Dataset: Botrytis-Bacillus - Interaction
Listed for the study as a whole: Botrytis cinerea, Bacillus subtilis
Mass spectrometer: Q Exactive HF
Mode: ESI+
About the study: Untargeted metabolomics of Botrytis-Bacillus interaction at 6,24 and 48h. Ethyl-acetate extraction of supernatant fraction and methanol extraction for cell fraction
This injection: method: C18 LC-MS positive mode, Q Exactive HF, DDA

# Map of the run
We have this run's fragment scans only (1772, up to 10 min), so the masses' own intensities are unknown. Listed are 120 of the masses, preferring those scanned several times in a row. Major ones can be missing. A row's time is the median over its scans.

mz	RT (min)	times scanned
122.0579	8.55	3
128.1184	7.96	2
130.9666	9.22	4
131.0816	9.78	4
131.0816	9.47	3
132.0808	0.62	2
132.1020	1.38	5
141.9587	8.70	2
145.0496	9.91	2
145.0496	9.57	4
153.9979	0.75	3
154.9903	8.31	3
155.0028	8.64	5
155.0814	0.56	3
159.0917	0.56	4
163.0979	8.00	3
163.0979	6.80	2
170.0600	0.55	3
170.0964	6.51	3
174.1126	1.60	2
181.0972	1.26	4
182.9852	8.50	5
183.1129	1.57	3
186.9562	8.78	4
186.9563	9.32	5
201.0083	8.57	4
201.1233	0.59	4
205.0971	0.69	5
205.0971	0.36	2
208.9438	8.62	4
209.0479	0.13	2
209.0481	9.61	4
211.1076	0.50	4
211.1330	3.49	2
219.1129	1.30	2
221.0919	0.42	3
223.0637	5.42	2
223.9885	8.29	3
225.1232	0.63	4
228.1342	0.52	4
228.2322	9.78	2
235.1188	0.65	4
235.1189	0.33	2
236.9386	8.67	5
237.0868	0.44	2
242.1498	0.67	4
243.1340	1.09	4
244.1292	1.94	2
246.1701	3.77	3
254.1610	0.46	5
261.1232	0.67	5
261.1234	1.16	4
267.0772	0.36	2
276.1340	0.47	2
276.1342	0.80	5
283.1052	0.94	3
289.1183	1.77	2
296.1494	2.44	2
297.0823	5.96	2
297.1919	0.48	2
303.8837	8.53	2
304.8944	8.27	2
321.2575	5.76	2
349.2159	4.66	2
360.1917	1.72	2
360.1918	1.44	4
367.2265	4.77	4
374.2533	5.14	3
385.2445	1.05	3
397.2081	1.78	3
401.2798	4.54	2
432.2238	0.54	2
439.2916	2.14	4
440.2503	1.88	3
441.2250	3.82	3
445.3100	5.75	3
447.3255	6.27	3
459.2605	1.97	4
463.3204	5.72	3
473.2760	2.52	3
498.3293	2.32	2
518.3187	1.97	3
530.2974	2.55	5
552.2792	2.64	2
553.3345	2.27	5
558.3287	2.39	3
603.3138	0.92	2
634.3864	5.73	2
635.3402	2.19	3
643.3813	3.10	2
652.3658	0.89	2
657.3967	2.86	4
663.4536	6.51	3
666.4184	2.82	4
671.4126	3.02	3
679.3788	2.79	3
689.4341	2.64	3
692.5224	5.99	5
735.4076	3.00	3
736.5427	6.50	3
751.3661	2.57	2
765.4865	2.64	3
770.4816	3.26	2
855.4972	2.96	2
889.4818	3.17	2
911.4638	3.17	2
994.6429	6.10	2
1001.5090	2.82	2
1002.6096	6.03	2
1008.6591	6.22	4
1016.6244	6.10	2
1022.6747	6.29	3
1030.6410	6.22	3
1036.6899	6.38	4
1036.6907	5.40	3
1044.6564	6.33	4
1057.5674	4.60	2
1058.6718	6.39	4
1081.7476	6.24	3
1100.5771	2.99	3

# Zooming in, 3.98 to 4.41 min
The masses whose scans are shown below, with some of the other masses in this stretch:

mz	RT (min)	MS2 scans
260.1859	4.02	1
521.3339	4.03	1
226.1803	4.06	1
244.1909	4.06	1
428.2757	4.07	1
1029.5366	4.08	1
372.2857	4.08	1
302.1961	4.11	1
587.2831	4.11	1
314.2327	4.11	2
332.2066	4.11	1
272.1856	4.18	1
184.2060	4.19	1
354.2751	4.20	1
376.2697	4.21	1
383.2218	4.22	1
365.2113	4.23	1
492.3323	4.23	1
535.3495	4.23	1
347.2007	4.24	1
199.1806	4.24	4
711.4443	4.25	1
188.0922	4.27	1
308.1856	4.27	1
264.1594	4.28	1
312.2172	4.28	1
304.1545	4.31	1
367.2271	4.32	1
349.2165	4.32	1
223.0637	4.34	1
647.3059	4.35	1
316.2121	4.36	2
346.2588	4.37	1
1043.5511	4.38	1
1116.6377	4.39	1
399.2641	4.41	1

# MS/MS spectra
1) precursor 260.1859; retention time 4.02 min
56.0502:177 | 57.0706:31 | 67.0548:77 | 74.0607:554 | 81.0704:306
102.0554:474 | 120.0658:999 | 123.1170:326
Composition C13H26NO4+; not identified further. Estimated probability 1.00.
Peak assignments:
  m/z 56.0502 C3H6N+
  m/z 67.0548 C5H7+
  m/z 74.0607 C3H8NO+
  m/z 81.0704 C6H9+
  m/z 102.0554 C4H8NO2+
  m/z 120.0658 C4H10NO3+
  m/z 123.1170 C9H15+

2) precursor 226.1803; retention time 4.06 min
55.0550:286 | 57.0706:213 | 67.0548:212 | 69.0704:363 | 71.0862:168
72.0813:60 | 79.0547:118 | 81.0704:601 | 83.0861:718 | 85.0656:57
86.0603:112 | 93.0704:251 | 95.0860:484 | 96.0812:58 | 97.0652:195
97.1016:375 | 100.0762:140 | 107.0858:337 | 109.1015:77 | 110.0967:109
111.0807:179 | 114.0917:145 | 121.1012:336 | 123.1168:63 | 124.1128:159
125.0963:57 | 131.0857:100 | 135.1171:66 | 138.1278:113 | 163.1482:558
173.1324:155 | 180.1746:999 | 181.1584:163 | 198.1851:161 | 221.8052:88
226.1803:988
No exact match. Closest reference: FA 13:1;O2 ([M+H-H2O]+ 227.1642), shifted by -0.9840 (+HN -O). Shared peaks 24, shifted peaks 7. Ion formula C13H24NO2+. Probably O replaced by NH (such as acid to amide); the site is not known. The link is tentative.
Peak assignments:
  m/z 55.0550 C4H7+
  m/z 57.0706 C4H9+
  m/z 67.0548 C5H7+
  m/z 69.0704 C5H9+
  m/z 71.0862 C5H11+
  m/z 72.0813 C4H10N+
  m/z 79.0547 C6H7+
  m/z 81.0704 C6H9+
  m/z 83.0861 C6H11+
  m/z 85.0656 C5H9O+
  m/z 93.0704 C7H9+
  m/z 95.0860 C7H11+
  m/z 96.0812 C6H10N+
  m/z 97.0652 C6H9O+
  m/z 97.1016 C7H13+
  m/z 100.0762 C5H10NO+
  m/z 107.0858 C8H11+
  m/z 109.1015 C8H13+
  m/z 110.0967 C7H12N+
  m/z 111.0807 C7H11O+
  m/z 114.0917 C6H12NO+
  m/z 121.1012 C9H13+
  m/z 123.1168 C9H15+
  m/z 124.1128 C8H14N+
  m/z 125.0963 C8H13O+
  m/z 135.1171 C10H15+ (C3H9NO2 lost)
  m/z 138.1278 C9H16N+ (C4H8O2 lost)
  m/z 163.1482 C12H19+ (CH5NO2 lost)
  m/z 180.1746 C12H22N+ (CH2O2 lost)
  m/z 181.1584 C12H21O+ (CH3NO lost)
  m/z 226.1803 precursor

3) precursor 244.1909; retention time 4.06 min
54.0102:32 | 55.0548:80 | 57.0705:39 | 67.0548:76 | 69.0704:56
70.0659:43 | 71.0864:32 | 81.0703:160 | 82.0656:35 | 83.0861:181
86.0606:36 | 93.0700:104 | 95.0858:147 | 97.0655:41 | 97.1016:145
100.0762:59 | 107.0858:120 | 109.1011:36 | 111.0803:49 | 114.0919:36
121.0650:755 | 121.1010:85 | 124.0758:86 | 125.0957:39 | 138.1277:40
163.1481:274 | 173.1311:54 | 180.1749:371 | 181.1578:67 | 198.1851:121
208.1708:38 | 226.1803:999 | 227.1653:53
Likely formula C13H25NO3 ([M+H]+, ion C13H26NO3+). Estimated probability 0.95.
Possible structures for C13H25NO3 [M+H]+ (probability):
  13-amino-13-oxotridecanoic acid, NC(=O)CCCCCCCCCCCC(=O)O (in silico), p=0.21
  none of these, p=0.79
Peak assignments:
  m/z 55.0548 C4H7+
  m/z 67.0548 C5H7+
  m/z 69.0704 C5H9+
  m/z 70.0659 C4H8N+
  m/z 81.0703 C6H9+
  m/z 83.0861 C6H11+
  m/z 93.0700 C7H9+
  m/z 95.0858 C7H11+
  m/z 97.0655 C6H9O+
  m/z 97.1016 C7H13+
  m/z 100.0762 C5H10NO+
  m/z 107.0858 C8H11+
  m/z 111.0803 C7H11O+
  m/z 121.0650 C8H9O+
  m/z 121.1010 C9H13+
  m/z 124.0758 C7H10NO+
  m/z 138.1277 C9H16N+
  m/z 163.1481 C12H19+
  m/z 180.1749 C12H22N+ (CH2O2 + H2O lost)
  m/z 198.1851 C12H24NO+ (CH2O2 lost)
  m/z 226.1803 C13H24NO2+ (H2O lost)
  m/z 227.1653 C13H23O3+ (NH3 lost)

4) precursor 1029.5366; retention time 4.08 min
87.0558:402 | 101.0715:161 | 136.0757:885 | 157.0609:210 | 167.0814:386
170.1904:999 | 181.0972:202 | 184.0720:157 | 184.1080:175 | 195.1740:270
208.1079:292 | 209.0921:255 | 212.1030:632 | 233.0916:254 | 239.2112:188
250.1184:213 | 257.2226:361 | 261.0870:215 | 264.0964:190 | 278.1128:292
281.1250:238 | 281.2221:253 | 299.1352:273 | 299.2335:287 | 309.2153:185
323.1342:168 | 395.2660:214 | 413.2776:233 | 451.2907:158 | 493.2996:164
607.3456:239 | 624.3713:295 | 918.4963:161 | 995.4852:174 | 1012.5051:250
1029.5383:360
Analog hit: Iturin A6 | CC(C)CCCCCCCCCCC1CC(=O)NC(CC(=N)O)C(=O)NC(Cc2ccc(O)cc2)C(=O)NC(CC(=N)O)C(=O)NC(CCC(=N)O)C(=O)N2CCCC2C(=O)NC(CC(=N)O)C(=O)NC(CO)C(=O)N1 | [M+H]+ | delta -42.0470 | -C3H6. 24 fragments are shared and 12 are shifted. Likely C47H72N12O14, observed as [M+H]+. Reads as C3H6 fewer (shorter chain). The link is tentative.
Peak assignments:
  m/z 87.0558 C3H7N2O+
  m/z 101.0715 C4H9N2O+
  m/z 136.0757 C8H10NO+
  m/z 157.0609 C6H9N2O3+
  m/z 167.0814 C8H11N2O2+
  m/z 170.1904 C11H24N+
  m/z 181.0972 C9H13N2O2+
  m/z 184.0720 C7H10N3O3+
  m/z 184.1080 C8H14N3O2+
  m/z 208.1079 C10H14N3O2+
  m/z 209.0921 C10H13N2O3+
  m/z 212.1030 C9H14N3O3+
  m/z 233.0916 C12H13N2O3+
  m/z 250.1184 C12H16N3O3+
  m/z 257.2226 C14H29N2O2+
  m/z 261.0870 C13H13N2O4+
  m/z 278.1128 C11H14N6O3+•
  m/z 281.1250 C12H17N4O4+
  m/z 281.2221 C16H29N2O2+
  m/z 299.2335 C16H31N2O3+
  m/z 309.2153 C13H25N8O+
  m/z 323.1342 C13H23O9+
  m/z 1029.5383 precursor

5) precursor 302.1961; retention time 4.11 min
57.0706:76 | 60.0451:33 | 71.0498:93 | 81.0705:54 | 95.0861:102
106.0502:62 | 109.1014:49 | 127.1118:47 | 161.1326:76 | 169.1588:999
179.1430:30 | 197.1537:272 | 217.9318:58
Composition C15H28NO5+; not identified further. Estimated probability 1.00. Class: Carboxylic acids and derivatives.
Peak assignments:
  m/z 57.0706 C4H9+
  m/z 71.0498 C4H7O+
  m/z 81.0705 C6H9+
  m/z 95.0861 C7H11+
  m/z 106.0502 C3H8NO3+
  m/z 109.1014 C8H13+
  m/z 127.1118 C8H15O+
  m/z 161.1326 C12H17+
  m/z 169.1588 C11H21O+
  m/z 197.1537 C12H21O2+

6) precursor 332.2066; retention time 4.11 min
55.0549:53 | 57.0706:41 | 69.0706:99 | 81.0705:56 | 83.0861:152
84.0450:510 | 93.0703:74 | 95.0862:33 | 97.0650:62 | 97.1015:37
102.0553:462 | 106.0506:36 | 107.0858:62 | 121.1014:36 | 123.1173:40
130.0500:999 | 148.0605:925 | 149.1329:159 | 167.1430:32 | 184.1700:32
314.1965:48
Likely formula C16H29NO6 ([M+H]+, ion C16H30NO6+). Estimated probability 0.97.
Possible structures for C16H29NO6 [M+H]+ (probability):
  3-hydroxyundecanoyl glutamic acid, CCCCCCCCC(O)CC(=O)NC(CCC(=O)O)C(=O)O (in silico), p=0.12
  none of these, p=0.88
Peak assignments:
  m/z 55.0549 C4H7+
  m/z 57.0706 C4H9+
  m/z 69.0706 C5H9+
  m/z 81.0705 C6H9+
  m/z 83.0861 C6H11+
  m/z 84.0450 C4H6NO+
  m/z 93.0703 C7H9+
  m/z 97.0650 C6H9O+
  m/z 102.0553 C4H8NO2+
  m/z 107.0858 C8H11+
  m/z 130.0500 C5H8NO3+
  m/z 148.0605 C5H10NO4+
  m/z 149.1329 C11H17+
  m/z 314.1965 C16H28NO5+ (H2O lost)

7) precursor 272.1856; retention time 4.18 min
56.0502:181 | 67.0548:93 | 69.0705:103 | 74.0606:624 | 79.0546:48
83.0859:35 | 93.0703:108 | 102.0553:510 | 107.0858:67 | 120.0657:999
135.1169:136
Composition C14H26NO4+; not identified further. Estimated probability 1.00.
Peak assignments:
  m/z 56.0502 C3H6N+
  m/z 67.0548 C5H7+
  m/z 69.0705 C5H9+
  m/z 74.0606 C3H8NO+
  m/z 79.0546 C6H7+
  m/z 93.0703 C7H9+
  m/z 102.0553 C4H8NO2+
  m/z 107.0858 C8H11+
  m/z 120.0657 C4H10NO3+
  m/z 135.1169 C10H15+

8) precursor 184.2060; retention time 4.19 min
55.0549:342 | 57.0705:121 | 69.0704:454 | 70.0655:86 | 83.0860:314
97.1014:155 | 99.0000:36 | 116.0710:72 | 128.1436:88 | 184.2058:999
Likely formula C12H25N ([M+H]+, ion C12H26N+). Estimated probability 0.83.
Peak assignments:
  m/z 55.0549 C4H7+
  m/z 57.0705 C4H9+
  m/z 69.0704 C5H9+
  m/z 70.0655 C4H8N+
  m/z 83.0860 C6H11+
  m/z 97.1014 C7H13+ (C5H13N lost)
  m/z 128.1436 C8H18N+ (C4H8 lost)
  m/z 184.2058 precursor

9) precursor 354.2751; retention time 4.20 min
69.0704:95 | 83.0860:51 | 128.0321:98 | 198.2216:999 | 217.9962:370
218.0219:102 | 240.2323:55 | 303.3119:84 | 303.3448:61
Low-mass fragments fit 83.0860 C6H11+, 69.0704 C5H9+.

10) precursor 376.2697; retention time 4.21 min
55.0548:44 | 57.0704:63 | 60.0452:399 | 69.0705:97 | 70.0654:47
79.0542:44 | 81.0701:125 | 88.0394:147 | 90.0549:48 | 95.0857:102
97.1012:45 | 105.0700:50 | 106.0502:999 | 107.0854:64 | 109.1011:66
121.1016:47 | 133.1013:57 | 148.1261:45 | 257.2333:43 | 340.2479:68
Likely formula C19H37NO6 ([M+H]+, ion C19H38NO6+). Estimated probability 0.95.
Possible structures for C19H37NO6 [M+H]+ (probability):
  O=C(CCCCCCCC(O)CCCCCCCO)NC(CO)C(=O)O (in silico), p=0.09
  O=C(CCCCCCCCC(O)CCCCCCO)NC(CO)C(=O)O (in silico), p=0.08
  none of these, p=0.83
Peak assignments:
  m/z 55.0548 C4H7+
  m/z 57.0704 C4H9+
  m/z 60.0452 C2H6NO+
  m/z 69.0705 C5H9+
  m/z 70.0654 C4H8N+
  m/z 79.0542 C6H7+
  m/z 81.0701 C6H9+
  m/z 88.0394 C3H6NO2+
  m/z 90.0549 C3H8NO2+
  m/z 95.0857 C7H11+
  m/z 97.1012 C7H13+
  m/z 105.0700 C8H9+
  m/z 106.0502 C3H8NO3+
  m/z 107.0854 C8H11+
  m/z 109.1011 C8H13+
  m/z 121.1016 C9H13+
  m/z 133.1013 C10H13+
  m/z 340.2479 C19H34NO4+ (2 H2O lost)

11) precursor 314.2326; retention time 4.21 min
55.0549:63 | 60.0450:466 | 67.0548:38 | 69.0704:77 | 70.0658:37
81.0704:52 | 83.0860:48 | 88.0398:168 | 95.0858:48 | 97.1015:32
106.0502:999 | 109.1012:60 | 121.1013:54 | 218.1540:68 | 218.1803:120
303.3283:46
Composition C17H32NO4+; not identified further. Estimated probability 0.99.
Peak assignments:
  m/z 55.0549 C4H7+
  m/z 60.0450 C2H6NO+
  m/z 69.0704 C5H9+
  m/z 81.0704 C6H9+
  m/z 83.0860 C6H11+
  m/z 88.0398 C3H6NO2+
  m/z 95.0858 C7H11+
  m/z 106.0502 C3H8NO3+
  m/z 109.1012 C8H13+
  m/z 121.1013 C9H13+
  m/z 218.1540 C14H20NO+

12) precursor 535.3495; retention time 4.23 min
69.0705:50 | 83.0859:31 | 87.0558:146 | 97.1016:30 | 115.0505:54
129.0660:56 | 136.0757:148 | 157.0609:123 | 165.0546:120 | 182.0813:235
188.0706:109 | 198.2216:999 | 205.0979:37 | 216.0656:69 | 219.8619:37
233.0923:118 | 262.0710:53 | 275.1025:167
Ion formula probably C28H47N4O6+. Estimated probability 0.58.
Peak assignments:
  m/z 69.0705 C5H9+
  m/z 87.0558 C3H7N2O+
  m/z 115.0505 C4H7N2O2+
  m/z 129.0660 C5H9N2O2+
  m/z 136.0757 C8H10NO+
  m/z 157.0609 C6H9N2O3+
  m/z 165.0546 C9H9O3+
  m/z 182.0813 C9H12NO3+
  m/z 188.0706 C11H10NO2+
  m/z 198.2216 C13H28N+
  m/z 216.0656 C12H10NO3+
  m/z 233.0923 C12H13N2O3+
  m/z 262.0710 C13H12NO5+
  m/z 275.1025 C14H15N2O4+

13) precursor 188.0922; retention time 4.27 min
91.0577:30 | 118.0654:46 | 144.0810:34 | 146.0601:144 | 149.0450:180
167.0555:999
Reads as siloxane background ion. Estimated probability 0.95.

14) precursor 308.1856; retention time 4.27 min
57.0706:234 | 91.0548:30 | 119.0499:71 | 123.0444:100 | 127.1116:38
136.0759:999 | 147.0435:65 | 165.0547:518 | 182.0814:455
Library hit: Tyr-C8:0; C17H25NO4; [M+H]+; CCCCCCCC(=O)NC(Cc1ccc(O)cc1)C(=O)O.
Peak assignments:
  m/z 57.0706 C4H9+
  m/z 91.0548 C7H7+ benzyl/tropylium
  m/z 119.0499 C8H7O+
  m/z 123.0444 C7H7O2+
  m/z 127.1116 C8H15O+
  m/z 136.0759 C8H10NO+ tyrosine immonium
  m/z 147.0435 C9H7O2+
  m/z 165.0547 C9H9O3+
  m/z 182.0814 C9H12NO3+

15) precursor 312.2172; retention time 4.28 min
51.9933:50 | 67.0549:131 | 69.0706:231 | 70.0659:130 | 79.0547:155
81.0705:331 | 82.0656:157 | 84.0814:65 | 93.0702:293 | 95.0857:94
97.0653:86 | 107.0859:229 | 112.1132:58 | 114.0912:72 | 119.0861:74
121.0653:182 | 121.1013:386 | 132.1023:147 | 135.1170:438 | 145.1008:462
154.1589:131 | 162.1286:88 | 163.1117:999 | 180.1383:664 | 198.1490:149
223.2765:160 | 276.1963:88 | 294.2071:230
Composition C17H30NO4+; not identified further. Estimated probability 0.99.
Peak assignments:
  m/z 67.0549 C5H7+
  m/z 69.0706 C5H9+
  m/z 70.0659 C4H8N+
  m/z 79.0547 C6H7+
  m/z 81.0705 C6H9+
  m/z 82.0656 C5H8N+
  m/z 84.0814 C5H10N+
  m/z 93.0702 C7H9+
  m/z 95.0857 C7H11+
  m/z 97.0653 C6H9O+
  m/z 107.0859 C8H11+
  m/z 112.1132 C7H14N+
  m/z 114.0912 C6H12NO+
  m/z 119.0861 C9H11+
  m/z 121.0653 C8H9O+
  m/z 121.1013 C9H13+
  m/z 132.1023 C6H14NO2+
  m/z 135.1170 C10H15+
  m/z 145.1008 C11H13+
  m/z 154.1589 C10H20N+
  m/z 162.1286 C11H16N+
  m/z 163.1117 C11H15O+
  m/z 180.1383 C11H18NO+
  m/z 198.1490 C11H20NO2+
  m/z 276.1963 C17H26NO2+ (2 H2O lost)
  m/z 294.2071 C17H28NO3+ (H2O lost)

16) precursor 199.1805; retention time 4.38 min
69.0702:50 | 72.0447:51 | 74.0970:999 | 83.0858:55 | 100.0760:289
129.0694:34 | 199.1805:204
Likely formula C11H22N2O ([M+H]+, ion C11H23N2O+). Estimated probability 0.96.
Possible structures for C11H22N2O [M+H]+ (probability):
  3-cyclohexyl-1,1-diethylurea, CCN(CC)C(=O)NC1CCCCC1, p=0.20
  none of these, p=0.80
Peak assignments:
  m/z 69.0702 C5H9+
  m/z 72.0447 C3H6NO+
  m/z 74.0970 C4H12N+
  m/z 83.0858 C6H11+
  m/z 100.0760 C5H10NO+ (C6H13N lost)
  m/z 199.1805 precursor

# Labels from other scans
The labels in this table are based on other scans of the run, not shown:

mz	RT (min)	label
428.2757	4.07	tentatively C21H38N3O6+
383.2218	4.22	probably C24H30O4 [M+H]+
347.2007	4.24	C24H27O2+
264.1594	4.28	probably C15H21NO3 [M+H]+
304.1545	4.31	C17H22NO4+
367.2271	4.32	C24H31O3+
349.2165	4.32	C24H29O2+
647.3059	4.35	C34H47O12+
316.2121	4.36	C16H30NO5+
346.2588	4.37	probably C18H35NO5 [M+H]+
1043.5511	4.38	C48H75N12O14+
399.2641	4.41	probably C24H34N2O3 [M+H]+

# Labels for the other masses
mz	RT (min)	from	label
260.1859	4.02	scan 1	C13H26NO4+
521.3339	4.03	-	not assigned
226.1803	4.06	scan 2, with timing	probably [M+H-H2O]+ of the molecule that gives 244.1909 (C13H25NO3)
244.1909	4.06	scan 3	probably C13H25NO3 [M+H]+
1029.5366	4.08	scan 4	probably C47H72N12O14 [M+H]+
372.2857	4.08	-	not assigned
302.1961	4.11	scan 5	C15H28NO5+
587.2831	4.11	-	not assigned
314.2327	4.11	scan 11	C17H32NO4+
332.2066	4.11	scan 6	probably C16H29NO6 [M+H]+
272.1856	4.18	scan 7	C14H26NO4+
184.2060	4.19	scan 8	probably C12H25N [M+H]+
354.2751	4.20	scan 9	not assigned
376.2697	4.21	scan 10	probably C19H37NO6 [M+H]+
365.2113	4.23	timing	probably [M+H-H2O]+ of the molecule that gives 383.2218 (C24H30O4)
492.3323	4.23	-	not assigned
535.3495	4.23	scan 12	tentatively C28H47N4O6+
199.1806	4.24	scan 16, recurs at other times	probably C11H22N2O [M+H]+ (perhaps background, or a peak's tail)
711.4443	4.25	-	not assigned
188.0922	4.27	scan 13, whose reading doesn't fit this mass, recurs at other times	not assigned (perhaps background, or a peak's tail)
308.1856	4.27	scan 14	putatively Tyr-C8:0, C17H25NO4 [M+H]+
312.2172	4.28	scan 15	C17H30NO4+
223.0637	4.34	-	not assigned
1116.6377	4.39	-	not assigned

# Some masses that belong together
- At 4.06 min, 2 masses probably come from one molecule, C13H25NO3: 244.1909 [M+H]+ and 226.1803 [M+H-H2O]+.
- At 4.22 min, 2 masses probably come from one molecule, C24H30O4: 383.2218 [M+H]+ and 365.2113 [M+H-H2O]+.